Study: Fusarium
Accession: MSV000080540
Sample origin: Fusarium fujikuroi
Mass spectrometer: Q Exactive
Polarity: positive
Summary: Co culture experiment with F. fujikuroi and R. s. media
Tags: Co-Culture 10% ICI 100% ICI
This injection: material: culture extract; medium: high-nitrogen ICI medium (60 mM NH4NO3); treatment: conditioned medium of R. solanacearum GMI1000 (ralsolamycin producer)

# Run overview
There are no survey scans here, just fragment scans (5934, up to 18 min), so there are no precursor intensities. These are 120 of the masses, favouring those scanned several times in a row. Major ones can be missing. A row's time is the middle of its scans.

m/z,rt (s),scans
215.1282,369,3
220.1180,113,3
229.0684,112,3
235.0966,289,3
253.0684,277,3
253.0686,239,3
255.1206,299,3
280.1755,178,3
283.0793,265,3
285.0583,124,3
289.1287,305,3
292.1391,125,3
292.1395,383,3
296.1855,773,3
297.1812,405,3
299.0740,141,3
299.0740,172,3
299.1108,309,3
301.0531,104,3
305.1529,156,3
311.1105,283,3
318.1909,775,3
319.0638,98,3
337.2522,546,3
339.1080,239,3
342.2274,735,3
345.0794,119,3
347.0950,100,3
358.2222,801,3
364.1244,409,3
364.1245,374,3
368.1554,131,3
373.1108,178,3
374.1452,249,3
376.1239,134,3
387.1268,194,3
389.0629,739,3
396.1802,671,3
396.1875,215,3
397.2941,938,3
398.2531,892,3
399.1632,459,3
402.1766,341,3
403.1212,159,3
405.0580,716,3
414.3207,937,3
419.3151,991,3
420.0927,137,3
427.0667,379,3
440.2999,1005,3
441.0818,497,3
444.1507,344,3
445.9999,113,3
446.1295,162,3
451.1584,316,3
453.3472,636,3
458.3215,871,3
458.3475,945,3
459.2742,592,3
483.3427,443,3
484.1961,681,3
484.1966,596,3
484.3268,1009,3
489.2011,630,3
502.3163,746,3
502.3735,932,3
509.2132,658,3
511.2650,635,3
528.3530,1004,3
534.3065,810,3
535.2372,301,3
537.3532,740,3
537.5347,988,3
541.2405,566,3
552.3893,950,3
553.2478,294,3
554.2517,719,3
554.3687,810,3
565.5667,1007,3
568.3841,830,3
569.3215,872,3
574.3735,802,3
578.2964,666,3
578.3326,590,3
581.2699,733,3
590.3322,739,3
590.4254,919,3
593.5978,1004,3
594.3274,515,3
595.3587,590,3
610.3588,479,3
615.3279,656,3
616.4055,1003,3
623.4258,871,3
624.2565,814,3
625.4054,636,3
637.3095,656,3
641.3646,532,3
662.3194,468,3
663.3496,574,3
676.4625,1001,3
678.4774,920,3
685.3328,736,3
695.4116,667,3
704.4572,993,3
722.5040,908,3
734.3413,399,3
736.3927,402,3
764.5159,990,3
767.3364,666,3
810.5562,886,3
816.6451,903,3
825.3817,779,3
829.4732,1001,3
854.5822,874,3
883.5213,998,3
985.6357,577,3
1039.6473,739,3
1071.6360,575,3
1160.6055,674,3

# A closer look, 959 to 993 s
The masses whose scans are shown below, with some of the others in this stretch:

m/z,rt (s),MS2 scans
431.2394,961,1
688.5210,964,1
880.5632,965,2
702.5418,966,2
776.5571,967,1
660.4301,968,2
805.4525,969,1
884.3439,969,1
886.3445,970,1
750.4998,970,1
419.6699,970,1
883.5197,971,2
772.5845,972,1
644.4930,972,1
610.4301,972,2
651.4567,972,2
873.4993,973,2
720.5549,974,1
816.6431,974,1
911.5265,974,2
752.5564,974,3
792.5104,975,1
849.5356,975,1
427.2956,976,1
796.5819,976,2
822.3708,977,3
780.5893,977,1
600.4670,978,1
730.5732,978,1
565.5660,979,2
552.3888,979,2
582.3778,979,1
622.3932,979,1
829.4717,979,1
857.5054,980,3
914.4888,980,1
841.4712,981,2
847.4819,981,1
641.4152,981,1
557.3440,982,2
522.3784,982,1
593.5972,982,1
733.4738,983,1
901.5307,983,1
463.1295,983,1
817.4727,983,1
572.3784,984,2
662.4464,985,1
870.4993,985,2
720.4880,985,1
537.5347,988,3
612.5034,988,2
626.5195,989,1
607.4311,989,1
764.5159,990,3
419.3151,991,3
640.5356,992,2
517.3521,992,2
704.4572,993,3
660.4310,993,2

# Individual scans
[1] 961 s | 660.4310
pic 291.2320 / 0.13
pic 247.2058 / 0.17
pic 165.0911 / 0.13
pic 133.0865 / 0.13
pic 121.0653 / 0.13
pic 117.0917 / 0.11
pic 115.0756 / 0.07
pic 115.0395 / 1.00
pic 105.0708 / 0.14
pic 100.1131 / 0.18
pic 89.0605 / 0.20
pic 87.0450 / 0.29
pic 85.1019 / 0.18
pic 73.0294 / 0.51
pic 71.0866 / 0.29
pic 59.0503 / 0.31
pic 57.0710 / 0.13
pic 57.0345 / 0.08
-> Ion C34H62NO11+, likely [M+NH4]+ of C34H58O11; structure open.

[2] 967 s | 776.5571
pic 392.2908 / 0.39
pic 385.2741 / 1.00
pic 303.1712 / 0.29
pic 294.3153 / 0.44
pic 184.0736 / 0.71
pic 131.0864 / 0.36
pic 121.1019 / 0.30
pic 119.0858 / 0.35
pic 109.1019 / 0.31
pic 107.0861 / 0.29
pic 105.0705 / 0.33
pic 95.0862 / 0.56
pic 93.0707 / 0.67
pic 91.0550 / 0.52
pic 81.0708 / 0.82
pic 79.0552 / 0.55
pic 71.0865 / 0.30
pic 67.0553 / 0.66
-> Best ion formula, uncertain: C45H79NO7P+. Class: Glycerophospholipids.

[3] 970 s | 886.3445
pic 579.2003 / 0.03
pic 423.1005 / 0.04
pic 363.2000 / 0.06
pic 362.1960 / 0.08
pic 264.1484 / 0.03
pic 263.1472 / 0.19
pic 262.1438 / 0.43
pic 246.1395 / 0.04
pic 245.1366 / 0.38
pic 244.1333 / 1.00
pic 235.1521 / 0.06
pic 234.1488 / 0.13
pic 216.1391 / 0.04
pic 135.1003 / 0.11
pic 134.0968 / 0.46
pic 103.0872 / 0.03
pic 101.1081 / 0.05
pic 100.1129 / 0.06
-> By mass alone: 134.0968 C9H12N+, 101.1081 C5H13N2+, 100.1129 C6H14N+. No confident formula. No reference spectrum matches.

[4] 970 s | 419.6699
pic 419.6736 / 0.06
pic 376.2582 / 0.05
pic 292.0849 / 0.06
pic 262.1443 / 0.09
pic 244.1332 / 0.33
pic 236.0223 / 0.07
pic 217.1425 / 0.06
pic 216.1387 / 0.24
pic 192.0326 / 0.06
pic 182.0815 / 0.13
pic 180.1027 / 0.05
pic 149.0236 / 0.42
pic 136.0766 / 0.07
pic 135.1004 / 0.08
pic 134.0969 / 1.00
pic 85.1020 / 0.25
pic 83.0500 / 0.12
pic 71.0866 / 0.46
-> By mass alone: 136.0766 C8H10NO+, 134.0969 C9H12N+, 85.1020 C6H13+, 83.0500 C5H7O+. No confident formula. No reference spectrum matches.

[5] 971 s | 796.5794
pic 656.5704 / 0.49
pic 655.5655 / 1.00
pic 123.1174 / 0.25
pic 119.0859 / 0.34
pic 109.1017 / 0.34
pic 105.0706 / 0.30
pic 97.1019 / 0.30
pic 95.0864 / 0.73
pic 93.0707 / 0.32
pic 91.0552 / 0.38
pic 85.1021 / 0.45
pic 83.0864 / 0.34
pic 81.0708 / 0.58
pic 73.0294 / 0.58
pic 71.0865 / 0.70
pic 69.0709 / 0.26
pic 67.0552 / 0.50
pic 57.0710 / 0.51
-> Fragment formulas: 655.5655 C43H75O4+, 95.0864 C7H11+. Lipid PE 40:4 (C45H82NO8P, [M+H]+); chains and positions are not fixed.

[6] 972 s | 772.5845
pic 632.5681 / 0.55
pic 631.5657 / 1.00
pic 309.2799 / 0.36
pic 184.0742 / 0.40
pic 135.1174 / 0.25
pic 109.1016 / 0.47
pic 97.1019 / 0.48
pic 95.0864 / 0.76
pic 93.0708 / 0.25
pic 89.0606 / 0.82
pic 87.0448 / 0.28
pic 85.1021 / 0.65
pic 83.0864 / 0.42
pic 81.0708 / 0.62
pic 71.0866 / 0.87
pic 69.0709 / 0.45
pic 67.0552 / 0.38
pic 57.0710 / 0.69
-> Ion formula C43H83NO8P+; adduct and structure open. Class: Glycerophospholipids.

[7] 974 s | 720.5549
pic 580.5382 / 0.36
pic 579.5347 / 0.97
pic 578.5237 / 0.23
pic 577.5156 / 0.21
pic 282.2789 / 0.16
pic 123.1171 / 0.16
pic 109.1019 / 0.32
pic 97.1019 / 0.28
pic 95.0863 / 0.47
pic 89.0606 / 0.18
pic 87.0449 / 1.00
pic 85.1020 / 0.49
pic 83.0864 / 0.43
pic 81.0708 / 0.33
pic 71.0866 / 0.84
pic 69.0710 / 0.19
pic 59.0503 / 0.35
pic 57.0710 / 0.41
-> Assigned product ions: 579.5347 C37H71O4+, 87.0449 C4H7O2+, 71.0866 C5H11+. Ion formula C39H79NO8P+; adduct and structure open. Class: Glycerophospholipids.

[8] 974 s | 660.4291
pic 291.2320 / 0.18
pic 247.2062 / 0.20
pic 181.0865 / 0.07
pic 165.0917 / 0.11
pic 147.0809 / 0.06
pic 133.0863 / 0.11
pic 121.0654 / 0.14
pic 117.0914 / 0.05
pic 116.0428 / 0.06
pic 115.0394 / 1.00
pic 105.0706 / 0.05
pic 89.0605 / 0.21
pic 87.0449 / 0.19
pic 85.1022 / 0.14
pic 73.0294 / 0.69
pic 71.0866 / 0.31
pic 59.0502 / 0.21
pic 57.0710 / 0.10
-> Ion C34H62NO11+, likely [M+NH4]+ of C34H58O11; structure open.

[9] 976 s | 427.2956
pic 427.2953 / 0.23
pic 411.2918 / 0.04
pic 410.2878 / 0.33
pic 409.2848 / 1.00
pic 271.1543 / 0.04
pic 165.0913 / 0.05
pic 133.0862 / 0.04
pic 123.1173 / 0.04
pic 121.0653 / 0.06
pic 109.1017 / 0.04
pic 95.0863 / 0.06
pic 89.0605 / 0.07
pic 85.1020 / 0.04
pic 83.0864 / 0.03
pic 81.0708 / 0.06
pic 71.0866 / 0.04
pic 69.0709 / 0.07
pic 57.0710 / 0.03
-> Best ion formula, uncertain: C26H39N2O3+.

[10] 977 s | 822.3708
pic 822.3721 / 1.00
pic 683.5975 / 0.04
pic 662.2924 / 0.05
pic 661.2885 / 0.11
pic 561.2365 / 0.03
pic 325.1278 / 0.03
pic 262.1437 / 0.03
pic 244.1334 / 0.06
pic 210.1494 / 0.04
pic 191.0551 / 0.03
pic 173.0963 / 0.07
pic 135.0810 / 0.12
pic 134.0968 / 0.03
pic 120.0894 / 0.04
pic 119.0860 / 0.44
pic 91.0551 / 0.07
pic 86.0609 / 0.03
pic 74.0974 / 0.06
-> By mass alone: 135.0810 C9H11O+, 134.0968 C9H12N+, 119.0860 C9H11+, 91.0551 C7H7+, 86.0609 C4H8NO+. Often a marker: 91.0551 (benzyl or tropylium); isomers are possible. No confident formula. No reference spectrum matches.

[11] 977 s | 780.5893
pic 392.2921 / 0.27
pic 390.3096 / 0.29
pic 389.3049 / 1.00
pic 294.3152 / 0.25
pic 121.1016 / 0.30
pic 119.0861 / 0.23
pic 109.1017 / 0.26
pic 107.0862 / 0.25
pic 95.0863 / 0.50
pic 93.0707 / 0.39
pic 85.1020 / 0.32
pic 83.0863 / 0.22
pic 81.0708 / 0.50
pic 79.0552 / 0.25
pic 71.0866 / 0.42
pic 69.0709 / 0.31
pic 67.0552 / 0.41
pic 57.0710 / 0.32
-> Assigned ions: 389.3049 C25H41O3+, 95.0863 C7H11+, 81.0708 C6H9+. Ion formula C45H83NO7P+; adduct and structure open.

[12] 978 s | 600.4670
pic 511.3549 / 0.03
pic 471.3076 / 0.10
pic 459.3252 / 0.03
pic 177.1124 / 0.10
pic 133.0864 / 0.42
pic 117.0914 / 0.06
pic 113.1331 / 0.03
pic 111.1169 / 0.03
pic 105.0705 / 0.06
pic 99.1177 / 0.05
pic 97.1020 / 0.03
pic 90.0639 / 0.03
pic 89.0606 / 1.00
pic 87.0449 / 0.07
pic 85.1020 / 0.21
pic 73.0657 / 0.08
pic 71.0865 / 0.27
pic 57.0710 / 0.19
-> Assigned product ions: 133.0864 C6H13O3+, 89.0606 C4H9O2+, 85.1020 C6H13+, 71.0865 C5H11+. [M+NH4]+ of Polidocanol (C30H62O10); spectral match. CCCCCCCCCCCCOCCOCCOCCOCCOCCOCCOCCOCCOCCO The spectrum does not place double bonds or branches. Belongs to Organooxygen compounds.

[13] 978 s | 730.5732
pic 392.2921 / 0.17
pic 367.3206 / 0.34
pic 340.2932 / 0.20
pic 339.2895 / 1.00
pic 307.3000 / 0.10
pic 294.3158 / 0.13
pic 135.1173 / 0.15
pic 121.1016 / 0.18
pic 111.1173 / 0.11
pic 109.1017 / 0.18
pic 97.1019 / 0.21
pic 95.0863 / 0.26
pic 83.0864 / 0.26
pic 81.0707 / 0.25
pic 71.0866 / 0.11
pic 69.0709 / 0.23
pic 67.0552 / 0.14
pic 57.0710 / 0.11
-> Ion formula C41H81NO7P+; adduct and structure open.

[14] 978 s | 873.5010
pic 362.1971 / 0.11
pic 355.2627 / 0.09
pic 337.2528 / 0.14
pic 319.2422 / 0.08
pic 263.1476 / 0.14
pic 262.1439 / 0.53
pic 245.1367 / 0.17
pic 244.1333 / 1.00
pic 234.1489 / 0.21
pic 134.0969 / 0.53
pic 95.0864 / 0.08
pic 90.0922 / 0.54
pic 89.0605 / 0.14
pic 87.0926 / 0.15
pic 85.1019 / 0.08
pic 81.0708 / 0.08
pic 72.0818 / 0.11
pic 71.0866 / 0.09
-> By mass alone: 134.0969 C9H12N+, 90.0922 C4H12NO+, 89.0605 C4H9O2+, 87.0926 C4H11N2+, 81.0708 C6H9+. No confident formula. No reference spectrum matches.

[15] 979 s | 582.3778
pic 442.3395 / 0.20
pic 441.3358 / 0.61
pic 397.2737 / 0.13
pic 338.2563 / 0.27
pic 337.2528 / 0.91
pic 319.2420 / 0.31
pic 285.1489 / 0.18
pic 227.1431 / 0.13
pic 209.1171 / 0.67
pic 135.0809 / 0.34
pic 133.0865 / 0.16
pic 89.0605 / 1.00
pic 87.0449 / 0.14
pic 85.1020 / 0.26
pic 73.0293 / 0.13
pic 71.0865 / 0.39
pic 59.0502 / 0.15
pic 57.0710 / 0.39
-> By mass alone: 135.0809 C9H11O+, 133.0865 C6H13O3+, 89.0605 C4H9O2+, 87.0449 C4H7O2+, 85.1020 C6H13+. Often a marker: 133.0865 (polyethylene glycol unit), 89.0605 (polyethylene glycol unit); isomers are possible. No confident formula. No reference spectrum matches.

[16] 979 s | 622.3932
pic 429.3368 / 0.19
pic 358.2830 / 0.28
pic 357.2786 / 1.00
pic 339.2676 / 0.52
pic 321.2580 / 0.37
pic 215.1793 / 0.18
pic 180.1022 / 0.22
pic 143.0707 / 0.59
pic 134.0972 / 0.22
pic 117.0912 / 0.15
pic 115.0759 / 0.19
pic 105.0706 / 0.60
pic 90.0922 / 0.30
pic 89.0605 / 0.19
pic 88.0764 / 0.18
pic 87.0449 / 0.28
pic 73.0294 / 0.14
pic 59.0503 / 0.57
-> By mass alone: 134.0972 C9H12N+, 115.0759 C6H11O2+, 105.0706 C8H9+, 90.0922 C4H12NO+, 87.0449 C4H7O2+. No confident formula. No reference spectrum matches.

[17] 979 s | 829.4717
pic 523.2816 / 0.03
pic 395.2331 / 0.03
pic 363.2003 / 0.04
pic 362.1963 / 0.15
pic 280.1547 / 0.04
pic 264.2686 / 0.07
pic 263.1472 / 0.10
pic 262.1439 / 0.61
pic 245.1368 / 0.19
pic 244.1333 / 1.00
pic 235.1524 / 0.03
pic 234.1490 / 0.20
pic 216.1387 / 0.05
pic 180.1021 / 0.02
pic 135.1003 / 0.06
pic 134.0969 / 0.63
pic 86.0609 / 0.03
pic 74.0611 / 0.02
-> Best ion formula, uncertain: C41H74KO14+. This ion alone may not settle the call. Some main peaks are unassigned, so the spectrum may be mixed.

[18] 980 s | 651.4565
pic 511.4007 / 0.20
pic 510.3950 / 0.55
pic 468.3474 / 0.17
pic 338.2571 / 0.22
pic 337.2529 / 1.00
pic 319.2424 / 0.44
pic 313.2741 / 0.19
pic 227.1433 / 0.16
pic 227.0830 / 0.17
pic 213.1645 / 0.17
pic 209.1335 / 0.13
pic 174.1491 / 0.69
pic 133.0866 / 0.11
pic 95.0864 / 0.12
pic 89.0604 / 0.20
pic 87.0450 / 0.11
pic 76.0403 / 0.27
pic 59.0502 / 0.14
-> Best ion formula, uncertain: C36H63N2O8+.

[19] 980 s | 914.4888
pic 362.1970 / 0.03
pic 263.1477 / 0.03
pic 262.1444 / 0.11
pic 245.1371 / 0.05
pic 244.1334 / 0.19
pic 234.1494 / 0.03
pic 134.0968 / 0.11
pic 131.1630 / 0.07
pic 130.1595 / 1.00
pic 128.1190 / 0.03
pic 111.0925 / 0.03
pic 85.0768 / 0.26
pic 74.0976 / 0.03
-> By mass alone: 134.0968 C9H12N+, 130.1595 C8H20N+, 85.0768 C4H9N2+. No confident formula. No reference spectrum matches.

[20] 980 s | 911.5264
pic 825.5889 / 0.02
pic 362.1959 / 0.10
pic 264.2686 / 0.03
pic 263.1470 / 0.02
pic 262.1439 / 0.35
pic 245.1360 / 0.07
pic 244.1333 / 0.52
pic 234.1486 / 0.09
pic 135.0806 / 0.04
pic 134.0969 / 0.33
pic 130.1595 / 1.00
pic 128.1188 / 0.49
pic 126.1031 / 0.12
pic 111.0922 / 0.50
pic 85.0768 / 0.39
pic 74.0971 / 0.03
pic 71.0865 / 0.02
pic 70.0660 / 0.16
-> By mass alone: 134.0969 C9H12N+, 130.1595 C8H20N+, 128.1188 C6H14N3+, 111.0922 C6H11N2+, 85.0768 C4H9N2+. No confident formula. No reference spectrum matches.

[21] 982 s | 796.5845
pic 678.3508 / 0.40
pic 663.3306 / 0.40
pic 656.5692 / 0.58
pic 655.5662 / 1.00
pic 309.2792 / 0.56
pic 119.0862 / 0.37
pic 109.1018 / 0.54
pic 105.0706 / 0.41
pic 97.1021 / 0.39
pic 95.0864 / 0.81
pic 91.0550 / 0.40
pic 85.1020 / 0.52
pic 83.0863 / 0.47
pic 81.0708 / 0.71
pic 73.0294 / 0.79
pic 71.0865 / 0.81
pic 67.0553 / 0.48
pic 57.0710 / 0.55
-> [M+H]+ of PE 40:4, C45H82NO8P (rule-based lipid annotation).

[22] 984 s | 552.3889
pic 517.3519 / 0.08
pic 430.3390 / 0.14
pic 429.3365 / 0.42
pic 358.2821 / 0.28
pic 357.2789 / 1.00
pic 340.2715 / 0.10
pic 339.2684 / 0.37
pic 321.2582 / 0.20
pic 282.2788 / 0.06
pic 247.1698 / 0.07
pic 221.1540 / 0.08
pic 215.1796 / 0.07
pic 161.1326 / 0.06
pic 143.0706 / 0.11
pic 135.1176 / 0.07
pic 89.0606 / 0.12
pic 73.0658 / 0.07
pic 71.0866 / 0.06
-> Ion C31H54NO7+, likely [M+NH4]+ of C31H50O7; structure open.
Chance of each structure for C31H50O7 [M+NH4]+: CC(CCC(=O)O)C1CCC2C3C(O)CC4CC(OC(=O)CCCCCC(=O)O)CCC4(C)C3CCC12C (in silico) 0.09 | CC(=O)OCCCC(C=O)OC(=O)CCC(C)C1CCC2C3CCC4CC(O)CCC4(C)C3CC(O)C12C 0.04 | something else 0.87

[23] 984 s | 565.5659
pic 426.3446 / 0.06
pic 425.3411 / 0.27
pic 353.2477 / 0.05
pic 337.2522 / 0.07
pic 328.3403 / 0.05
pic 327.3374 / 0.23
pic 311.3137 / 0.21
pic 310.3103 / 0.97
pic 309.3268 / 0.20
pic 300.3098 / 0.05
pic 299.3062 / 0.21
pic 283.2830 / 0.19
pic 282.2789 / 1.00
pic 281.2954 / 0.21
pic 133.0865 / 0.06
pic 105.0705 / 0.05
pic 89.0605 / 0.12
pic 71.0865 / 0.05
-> Fragment formulas: 327.3374 C20H43N2O+, 310.3103 C20H40NO+, 282.2789 C18H36NO+. [M+H]+ of C36H72N2O2; probably N-[2-(hexadecanoylamino)ethyl]octadecanamide, CCCCCCCCCCCCCCCCCC(=O)NCCNC(=O)CCCCCCCCCCCCCCC or a near isomer.

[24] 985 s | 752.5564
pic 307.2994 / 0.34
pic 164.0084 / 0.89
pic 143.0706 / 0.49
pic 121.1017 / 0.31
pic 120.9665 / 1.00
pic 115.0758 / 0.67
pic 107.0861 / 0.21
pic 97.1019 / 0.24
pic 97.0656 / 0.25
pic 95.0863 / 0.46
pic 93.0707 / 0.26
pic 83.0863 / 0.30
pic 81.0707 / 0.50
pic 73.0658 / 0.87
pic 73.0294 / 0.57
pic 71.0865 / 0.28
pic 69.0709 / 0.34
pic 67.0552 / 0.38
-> Ion formula C41H80NNaO7P+; adduct and structure open. Class: Glycerophospholipids.

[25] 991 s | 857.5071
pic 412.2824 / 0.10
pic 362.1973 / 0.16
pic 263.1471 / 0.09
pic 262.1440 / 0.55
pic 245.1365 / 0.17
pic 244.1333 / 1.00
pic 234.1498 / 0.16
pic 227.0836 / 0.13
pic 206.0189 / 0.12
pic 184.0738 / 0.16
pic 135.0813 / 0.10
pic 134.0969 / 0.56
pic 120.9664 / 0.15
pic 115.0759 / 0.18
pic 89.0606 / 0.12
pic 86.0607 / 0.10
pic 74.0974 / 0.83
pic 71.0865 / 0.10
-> By mass alone: 135.0813 C9H11O+, 134.0969 C9H12N+, 115.0759 C6H11O2+, 89.0606 C4H9O2+, 71.0865 C5H11+. No confident formula. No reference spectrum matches.

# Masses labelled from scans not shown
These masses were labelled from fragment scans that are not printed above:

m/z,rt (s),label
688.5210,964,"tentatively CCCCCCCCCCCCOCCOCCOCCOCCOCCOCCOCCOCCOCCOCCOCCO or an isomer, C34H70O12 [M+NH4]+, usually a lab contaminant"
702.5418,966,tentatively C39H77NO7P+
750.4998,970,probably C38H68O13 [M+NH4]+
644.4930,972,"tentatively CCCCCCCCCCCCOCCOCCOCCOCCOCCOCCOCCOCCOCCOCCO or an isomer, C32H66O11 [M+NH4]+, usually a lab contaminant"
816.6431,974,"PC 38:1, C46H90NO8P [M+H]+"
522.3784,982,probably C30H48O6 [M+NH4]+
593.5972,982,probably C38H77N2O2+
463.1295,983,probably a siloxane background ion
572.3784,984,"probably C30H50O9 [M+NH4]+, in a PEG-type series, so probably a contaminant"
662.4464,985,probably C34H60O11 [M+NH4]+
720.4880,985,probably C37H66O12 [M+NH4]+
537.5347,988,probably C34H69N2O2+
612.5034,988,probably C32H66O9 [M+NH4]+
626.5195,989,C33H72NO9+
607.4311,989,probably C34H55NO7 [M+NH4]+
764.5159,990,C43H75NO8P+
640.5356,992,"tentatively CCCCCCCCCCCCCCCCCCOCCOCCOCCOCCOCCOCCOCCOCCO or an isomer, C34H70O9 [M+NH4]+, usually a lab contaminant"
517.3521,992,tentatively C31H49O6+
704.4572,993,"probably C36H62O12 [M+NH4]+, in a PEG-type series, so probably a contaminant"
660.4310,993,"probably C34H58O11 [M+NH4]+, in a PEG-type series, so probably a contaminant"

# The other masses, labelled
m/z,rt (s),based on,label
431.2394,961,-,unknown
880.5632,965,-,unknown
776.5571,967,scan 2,tentatively C45H79NO7P+
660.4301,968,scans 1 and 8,"probably C34H58O11 [M+NH4]+, in a PEG-type series, so probably a contaminant"
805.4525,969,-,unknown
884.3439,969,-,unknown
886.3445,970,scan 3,unknown
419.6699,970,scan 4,unknown
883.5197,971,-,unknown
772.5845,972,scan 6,C43H83NO8P+
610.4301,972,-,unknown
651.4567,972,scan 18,tentatively C36H63N2O8+
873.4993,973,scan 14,unknown
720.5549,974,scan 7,C39H79NO8P+
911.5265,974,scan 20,unknown
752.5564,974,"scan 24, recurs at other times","C41H80NNaO7P+ (perhaps background, or a peak's tail)"
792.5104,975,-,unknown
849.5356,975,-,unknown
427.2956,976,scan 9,tentatively C26H39N2O3+
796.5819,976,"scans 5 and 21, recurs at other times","PE 40:4, C45H82NO8P [M+H]+ (perhaps background, or a peak's tail)"
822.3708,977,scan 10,unknown
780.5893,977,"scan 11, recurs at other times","C45H83NO7P+ (perhaps background, or a peak's tail)"
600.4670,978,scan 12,"putatively Polidocanol or an isomer, C30H62O10 [M+NH4]+, usually a lab contaminant"
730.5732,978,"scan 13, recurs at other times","C41H81NO7P+ (perhaps background, or a peak's tail)"
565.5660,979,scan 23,"likely N-[2-(hexadecanoylamino)ethyl]octadecanamide or an isomer, C36H72N2O2 [M+H]+, usually a lab contaminant"
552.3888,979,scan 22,probably C31H50O7 [M+NH4]+
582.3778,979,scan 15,unknown
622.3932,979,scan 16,unknown
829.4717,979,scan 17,tentatively C41H74KO14+ (the spectrum may be mixed)
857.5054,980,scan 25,unknown
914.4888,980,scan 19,unknown
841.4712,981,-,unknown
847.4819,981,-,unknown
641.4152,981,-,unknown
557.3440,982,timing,probably [M+Na]+ of the molecule that gives 552.3888 (C31H50O7)
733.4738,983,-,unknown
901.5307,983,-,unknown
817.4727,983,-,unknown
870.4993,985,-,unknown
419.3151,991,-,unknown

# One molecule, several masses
- At 979 s, 2 masses probably come from one molecule, C31H50O7: 552.3888 [M+NH4]+ and 557.3440 [M+Na]+.